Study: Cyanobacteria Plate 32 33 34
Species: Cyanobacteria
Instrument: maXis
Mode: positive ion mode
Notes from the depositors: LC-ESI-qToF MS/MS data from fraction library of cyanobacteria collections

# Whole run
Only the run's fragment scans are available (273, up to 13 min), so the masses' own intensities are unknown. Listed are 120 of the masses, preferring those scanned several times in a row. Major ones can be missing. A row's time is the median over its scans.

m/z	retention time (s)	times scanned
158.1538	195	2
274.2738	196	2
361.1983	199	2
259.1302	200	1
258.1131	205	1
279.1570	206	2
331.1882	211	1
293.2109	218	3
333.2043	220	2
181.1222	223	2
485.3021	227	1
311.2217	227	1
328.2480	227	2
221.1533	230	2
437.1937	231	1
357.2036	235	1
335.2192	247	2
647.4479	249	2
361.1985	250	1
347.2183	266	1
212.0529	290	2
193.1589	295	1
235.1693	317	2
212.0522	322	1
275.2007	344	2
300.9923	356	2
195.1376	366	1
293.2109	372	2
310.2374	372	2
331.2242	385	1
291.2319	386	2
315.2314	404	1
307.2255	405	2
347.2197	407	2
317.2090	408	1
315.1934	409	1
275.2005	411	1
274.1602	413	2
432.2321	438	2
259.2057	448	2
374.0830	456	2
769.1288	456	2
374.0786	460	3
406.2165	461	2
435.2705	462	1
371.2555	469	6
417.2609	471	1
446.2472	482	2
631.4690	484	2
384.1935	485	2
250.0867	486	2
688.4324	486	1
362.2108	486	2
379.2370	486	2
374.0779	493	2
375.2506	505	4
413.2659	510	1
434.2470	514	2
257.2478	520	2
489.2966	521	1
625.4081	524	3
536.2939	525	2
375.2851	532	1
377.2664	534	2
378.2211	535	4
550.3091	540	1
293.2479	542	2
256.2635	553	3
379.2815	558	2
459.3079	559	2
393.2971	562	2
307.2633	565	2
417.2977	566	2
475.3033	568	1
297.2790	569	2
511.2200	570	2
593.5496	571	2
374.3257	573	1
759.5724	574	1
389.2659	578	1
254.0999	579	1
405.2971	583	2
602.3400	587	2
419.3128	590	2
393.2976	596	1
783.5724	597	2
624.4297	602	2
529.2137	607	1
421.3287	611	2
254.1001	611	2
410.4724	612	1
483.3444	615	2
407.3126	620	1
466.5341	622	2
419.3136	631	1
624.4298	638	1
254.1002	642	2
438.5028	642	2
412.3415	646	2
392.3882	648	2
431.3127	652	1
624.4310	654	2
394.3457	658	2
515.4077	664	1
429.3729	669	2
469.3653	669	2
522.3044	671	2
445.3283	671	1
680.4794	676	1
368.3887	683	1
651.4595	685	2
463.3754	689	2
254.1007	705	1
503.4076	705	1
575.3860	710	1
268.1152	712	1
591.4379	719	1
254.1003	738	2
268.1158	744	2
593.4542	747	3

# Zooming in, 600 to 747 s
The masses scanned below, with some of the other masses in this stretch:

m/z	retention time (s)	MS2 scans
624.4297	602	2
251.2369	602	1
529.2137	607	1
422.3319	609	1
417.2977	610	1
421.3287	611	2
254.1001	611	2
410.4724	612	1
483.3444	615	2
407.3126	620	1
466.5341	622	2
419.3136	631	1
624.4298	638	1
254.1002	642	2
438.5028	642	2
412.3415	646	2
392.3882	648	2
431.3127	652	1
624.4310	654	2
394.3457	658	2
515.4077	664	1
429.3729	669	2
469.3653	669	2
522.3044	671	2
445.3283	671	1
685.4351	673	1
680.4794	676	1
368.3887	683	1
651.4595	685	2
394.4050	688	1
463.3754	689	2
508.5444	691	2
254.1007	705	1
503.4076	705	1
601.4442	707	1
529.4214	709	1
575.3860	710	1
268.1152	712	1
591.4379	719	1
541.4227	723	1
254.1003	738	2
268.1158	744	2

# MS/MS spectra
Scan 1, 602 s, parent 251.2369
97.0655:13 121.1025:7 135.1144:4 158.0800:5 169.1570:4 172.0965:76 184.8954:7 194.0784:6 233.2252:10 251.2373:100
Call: Ion formula probably C17H31O+.

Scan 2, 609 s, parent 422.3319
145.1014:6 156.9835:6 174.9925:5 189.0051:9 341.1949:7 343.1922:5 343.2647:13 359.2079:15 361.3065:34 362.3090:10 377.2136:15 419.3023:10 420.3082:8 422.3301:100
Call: Ion formula probably C24H46NaO4+. The selected precursor is its M+1 isotope peak.

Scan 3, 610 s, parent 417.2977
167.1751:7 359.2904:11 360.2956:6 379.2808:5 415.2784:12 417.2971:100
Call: Ion formula probably C24H42NaO4+.

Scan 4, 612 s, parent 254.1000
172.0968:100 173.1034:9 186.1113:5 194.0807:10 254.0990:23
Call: Ion C10H17NNaO5+, likely [M+Na]+ of C10H17NO5; structure open.
Peak assignments: 254.0990 C10H17NNaO5+ (precursor); 194.0807 C10H12NO3+; 186.1113 C9H16NO3+; 172.0968 C8H14NO3+
Possible structures for C10H17NO5 [M+Na]+ (probability): 2-[acetyl(2-acetyloxyethyl)amino]ethyl acetate, CC(=O)OCCN(CCOC(C)=O)C(C)=O, p=0.42; (2-acetamido-3-acetyloxybutyl) acetate, CC(=O)NC(COC(C)=O)C(C)OC(C)=O, p=0.04; CC(=O)OCC(COC(C)=O)N(C)C(C)=O (in silico), p=0.03; other, p=0.51

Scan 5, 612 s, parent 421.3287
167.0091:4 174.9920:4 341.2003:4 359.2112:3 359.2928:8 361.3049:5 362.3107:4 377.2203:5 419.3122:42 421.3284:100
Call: Ion formula probably C24H46NaO4+.

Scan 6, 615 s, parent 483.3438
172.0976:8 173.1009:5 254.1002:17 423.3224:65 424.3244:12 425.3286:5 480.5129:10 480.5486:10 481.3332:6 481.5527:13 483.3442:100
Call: Precursor loses C2H4O2 to 423.3224. Fragments with one fitting formula: 172.0976 C8H14NO3+. No formula scored well. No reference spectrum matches.

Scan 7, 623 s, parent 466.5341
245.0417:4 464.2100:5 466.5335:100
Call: Composition C32H68N+; not identified further. This scan alone may not settle the call.

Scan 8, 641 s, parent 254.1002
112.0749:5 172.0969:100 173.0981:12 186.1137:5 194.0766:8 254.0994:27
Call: Ion C10H17NNaO5+, likely [M+Na]+ of C10H17NO5; structure open.
Peak assignments: 254.0994 C10H17NNaO5+ (precursor); 172.0969 C8H14NO3+; 112.0749 C6H10NO+
Possible structures for C10H17NO5 [M+Na]+ (probability): 2-[acetyl(2-acetyloxyethyl)amino]ethyl acetate, CC(=O)OCCN(CCOC(C)=O)C(C)=O, p=0.42; (2-acetamido-3-acetyloxybutyl) acetate, CC(=O)NC(COC(C)=O)C(C)OC(C)=O, p=0.04; CC(=O)OCC(COC(C)=O)N(C)C(C)=O (in silico), p=0.03; other, p=0.51

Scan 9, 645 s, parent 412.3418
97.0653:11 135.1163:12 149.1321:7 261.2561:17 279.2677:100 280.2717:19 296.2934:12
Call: Composition C24H46NO4+; not identified further.
Peak assignments: 296.2934 C19H38NO+; 279.2677 C19H35O+; 261.2561 C19H33+; 149.1321 C11H17+; 135.1163 C10H15+; 97.0653 C6H9O+
Possible structures for C24H42O4 [M+NH4]+ (probability): 3-Acetoxy-1-propen-1-yl 5-methyleneoctadecanoate, C=C(CCCCCCCCCCCCC)CCCC(=O)OC=CCOC(C)=O, p=0.21; other, p=0.79

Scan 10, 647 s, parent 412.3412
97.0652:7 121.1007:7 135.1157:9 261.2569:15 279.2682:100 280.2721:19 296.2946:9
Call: Composition C24H46NO4+; not identified further.
Peak assignments: 296.2946 C19H38NO+; 279.2682 C19H35O+; 261.2569 C19H33+; 135.1157 C10H15+; 121.1007 C9H13+; 97.0652 C6H9O+
Possible structures for C24H42O4 [M+NH4]+ (probability): 3-Acetoxy-1-propen-1-yl 5-methyleneoctadecanoate, C=C(CCCCCCCCCCCCC)CCCC(=O)OC=CCOC(C)=O, p=0.21; other, p=0.79

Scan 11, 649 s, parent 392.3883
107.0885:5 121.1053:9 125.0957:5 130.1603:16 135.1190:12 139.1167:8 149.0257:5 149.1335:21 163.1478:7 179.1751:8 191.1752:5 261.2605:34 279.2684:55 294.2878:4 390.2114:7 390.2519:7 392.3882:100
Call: Ion formula probably C26H50NO+. This scan alone may not settle the call.

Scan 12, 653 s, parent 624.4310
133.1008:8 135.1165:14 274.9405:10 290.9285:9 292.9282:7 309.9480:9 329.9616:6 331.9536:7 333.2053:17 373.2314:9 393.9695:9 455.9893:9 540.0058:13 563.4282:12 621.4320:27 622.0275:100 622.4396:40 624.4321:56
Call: Fragments with one fitting formula: 135.1165 C10H15+, 133.1008 C10H13+. No formula scored well. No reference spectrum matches.

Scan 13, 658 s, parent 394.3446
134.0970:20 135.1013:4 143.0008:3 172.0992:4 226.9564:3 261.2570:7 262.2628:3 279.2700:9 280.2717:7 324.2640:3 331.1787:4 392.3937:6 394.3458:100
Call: Composition C28H44N+; not identified further. This scan alone may not settle the call.

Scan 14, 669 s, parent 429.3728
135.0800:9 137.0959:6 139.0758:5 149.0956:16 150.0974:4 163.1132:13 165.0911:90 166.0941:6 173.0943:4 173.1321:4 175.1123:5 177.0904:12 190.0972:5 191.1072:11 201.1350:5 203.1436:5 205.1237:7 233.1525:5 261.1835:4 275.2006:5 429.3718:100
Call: Ion formula probably C29H49O2+.
Peak assignments: 429.3718 C29H49O2+ (precursor); 275.2006 C18H27O2+; 261.1835 C17H25O2+; 233.1525 C15H21O2+; 203.1436 C14H19O+; 191.1072 C12H15O2+; 177.0904 C11H13O2+; 175.1123 C12H15O+; 173.1321 C13H17+; 165.0911 C10H13O2+; 149.0956 C10H13O+; 139.0758 C8H11O2+; 137.0959 C9H13O+; 135.0800 C9H11O+
Possible structures (probability): C=C(C)CCCC(C)CCCC(C)CCCC1(C)CCc2c(C)c(O)c(C)c(C)c2O1 as [M+H]+, p=0.19; Tocopherylquinone, CC1=C(C)C(=O)C(CCC(C)(O)CCCC(C)CCCC(C)CCCC(C)C)=C(C)C1=O as [M+H-H2O]+, p=0.06; Cc1c(O)c(C)c2c(c1CO)OC(C)(CCCC(C)CCCC(C)CCCC(C)C)CC2 as [M+H-H2O]+, p=0.05; other, p=0.70

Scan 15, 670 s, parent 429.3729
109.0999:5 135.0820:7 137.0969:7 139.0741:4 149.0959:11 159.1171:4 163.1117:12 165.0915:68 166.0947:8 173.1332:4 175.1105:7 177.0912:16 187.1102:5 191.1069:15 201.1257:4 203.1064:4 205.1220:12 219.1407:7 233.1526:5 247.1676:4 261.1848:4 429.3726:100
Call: Composition C29H49O2+; not identified further.
Peak assignments: 429.3726 C29H49O2+ (precursor); 261.1848 C17H25O2+; 247.1676 C16H23O2+; 233.1526 C15H21O2+; 205.1220 C13H17O2+; 203.1064 C13H15O2+; 191.1069 C12H15O2+; 177.0912 C11H13O2+; 175.1105 C12H15O+; 173.1332 C13H17+; 165.0915 C10H13O2+; 163.1117 C11H15O+; 159.1171 C12H15+; 149.0959 C10H13O+; 137.0969 C9H13O+

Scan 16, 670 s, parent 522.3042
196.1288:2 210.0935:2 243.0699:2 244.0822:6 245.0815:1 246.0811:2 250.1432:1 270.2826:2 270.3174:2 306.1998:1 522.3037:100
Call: Ion formula probably C26H45NNaO8+. This scan alone may not settle the call.
Peak assignments: 522.3037 C26H45NNaO8+ (precursor); 250.1432 C14H20NO3+; 245.0815 C14H13O4+; 244.0822 C10H14NO6+

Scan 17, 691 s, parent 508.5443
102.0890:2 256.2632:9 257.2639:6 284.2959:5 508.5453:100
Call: Ion C34H70NO+, likely [M+H]+ of C34H69NO; structure open.
Peak assignments: 508.5453 C34H70NO+ (precursor); 284.2959 C18H38NO+; 256.2632 C16H34NO+
Possible structures for C34H69NO [M+H]+ (probability): N-octadecylhexadecanamide, CCCCCCCCCCCCCCCCCCNC(=O)CCCCCCCCCCCCCCC, p=0.43; N-hexadecyloctadecanamide, CCCCCCCCCCCCCCCCCC(=O)NCCCCCCCCCCCCCCCC, p=0.14; other, p=0.43

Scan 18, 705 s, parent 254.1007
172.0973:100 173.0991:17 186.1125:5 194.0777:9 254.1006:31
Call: Ion C10H17NNaO5+, likely [M+Na]+ of C10H17NO5; structure open.
Peak assignments: 254.1006 C10H17NNaO5+ (precursor); 194.0777 C8H13NNaO3+; 186.1125 C9H16NO3+; 172.0973 C8H14NO3+
Possible structures for C10H17NO5 [M+Na]+ (probability): 2-[acetyl(2-acetyloxyethyl)amino]ethyl acetate, CC(=O)OCCN(CCOC(C)=O)C(C)=O, p=0.42; (2-acetamido-3-acetyloxybutyl) acetate, CC(=O)NC(COC(C)=O)C(C)OC(C)=O, p=0.04; CC(=O)OCC(COC(C)=O)N(C)C(C)=O (in silico), p=0.03; other, p=0.51

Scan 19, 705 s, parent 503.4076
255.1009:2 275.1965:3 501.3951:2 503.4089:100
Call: Ion formula probably C30H56NaO4+.

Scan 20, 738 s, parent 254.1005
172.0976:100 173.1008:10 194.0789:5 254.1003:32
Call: Ion C10H17NNaO5+, likely [M+Na]+ of C10H17NO5; structure open. Likely class: Carboxylic acids and derivatives.
Peak assignments: 254.1003 C10H17NNaO5+ (precursor); 194.0789 C8H13NNaO3+; 172.0976 C8H14NO3+
Possible structures for C10H17NO5 [M+Na]+ (probability): 2-[acetyl(2-acetyloxyethyl)amino]ethyl acetate, CC(=O)OCCN(CCOC(C)=O)C(C)=O, p=0.42; (2-acetamido-3-acetyloxybutyl) acetate, CC(=O)NC(COC(C)=O)C(C)OC(C)=O, p=0.04; CC(=O)OCC(COC(C)=O)N(C)C(C)=O (in silico), p=0.03; other, p=0.51

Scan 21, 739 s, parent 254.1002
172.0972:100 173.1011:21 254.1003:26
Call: Ion C10H17NNaO5+, likely [M+Na]+ of C10H17NO5; structure open.
Peak assignments: 254.1003 C10H17NNaO5+ (precursor); 172.0972 C8H14NO3+
Possible structures for C10H17NO5 [M+Na]+ (probability): 2-[acetyl(2-acetyloxyethyl)amino]ethyl acetate, CC(=O)OCCN(CCOC(C)=O)C(C)=O, p=0.42; (2-acetamido-3-acetyloxybutyl) acetate, CC(=O)NC(COC(C)=O)C(C)OC(C)=O, p=0.04; CC(=O)OCC(COC(C)=O)N(C)C(C)=O (in silico), p=0.03; other, p=0.51

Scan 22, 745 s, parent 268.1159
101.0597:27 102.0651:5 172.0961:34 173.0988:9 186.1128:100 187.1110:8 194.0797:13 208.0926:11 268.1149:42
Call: Ion C11H19NNaO5+, likely [M+Na]+ of C11H19NO5; structure open.
Peak assignments: 268.1149 C11H19NNaO5+ (precursor); 194.0797 C8H13NNaO3+; 186.1128 C9H16NO3+; 172.0961 C8H14NO3+; 101.0597 C5H9O2+
Possible structures for C11H19NO5 [M+Na]+ (probability): CCC(=O)OCCN(CCOC(C)=O)C(C)=O (in silico), p=0.11; 2-[formyl(2-propanoyloxyethyl)amino]ethyl propanoate, CCC(=O)OCCN(C=O)CCOC(=O)CC, p=0.09; other, p=0.80

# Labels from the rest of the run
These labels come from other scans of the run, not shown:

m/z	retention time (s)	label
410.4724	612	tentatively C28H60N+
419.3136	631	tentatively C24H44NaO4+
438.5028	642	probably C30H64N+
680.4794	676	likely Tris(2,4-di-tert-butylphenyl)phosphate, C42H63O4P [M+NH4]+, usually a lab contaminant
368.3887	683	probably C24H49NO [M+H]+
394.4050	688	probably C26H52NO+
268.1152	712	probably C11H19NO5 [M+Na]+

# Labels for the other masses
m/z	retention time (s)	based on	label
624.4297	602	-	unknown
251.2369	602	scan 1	tentatively C17H31O+
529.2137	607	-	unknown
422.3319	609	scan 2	perhaps an isotope peak of C24H46NaO4+
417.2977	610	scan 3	tentatively C24H42NaO4+
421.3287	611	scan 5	tentatively C24H46NaO4+
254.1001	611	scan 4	probably C10H17NO5 [M+Na]+
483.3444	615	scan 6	unknown
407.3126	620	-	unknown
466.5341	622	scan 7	probably C32H68N+
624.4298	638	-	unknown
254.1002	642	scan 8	probably C10H17NO5 [M+Na]+
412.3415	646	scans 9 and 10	C24H46NO4+
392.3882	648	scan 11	tentatively C26H50NO+
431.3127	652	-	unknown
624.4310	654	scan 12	unknown
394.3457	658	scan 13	probably C28H44N+
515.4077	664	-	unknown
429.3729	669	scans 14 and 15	tentatively C29H49O2+
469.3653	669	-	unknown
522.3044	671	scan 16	tentatively C26H45NNaO8+
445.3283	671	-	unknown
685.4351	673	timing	probably [M+Na]+ of the molecule that gives 680.4794 (likely Tris(2,4-di-tert-butylphenyl)phosphate), usually a lab contaminant
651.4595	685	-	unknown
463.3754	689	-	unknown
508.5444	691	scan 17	probably C34H69NO [M+H]+
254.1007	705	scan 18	probably C10H17NO5 [M+Na]+
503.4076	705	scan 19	tentatively C30H56NaO4+
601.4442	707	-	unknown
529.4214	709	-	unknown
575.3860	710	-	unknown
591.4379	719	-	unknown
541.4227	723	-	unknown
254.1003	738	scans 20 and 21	probably C10H17NO5 [M+Na]+
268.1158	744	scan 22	probably C11H19NO5 [M+Na]+

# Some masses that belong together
- At 676 s, 2 masses probably come from one molecule, likely Tris(2,4-di-tert-butylphenyl)phosphate (C42H63O4P), usually a lab contaminant: 680.4794 [M+NH4]+ and 685.4351 [M+Na]+.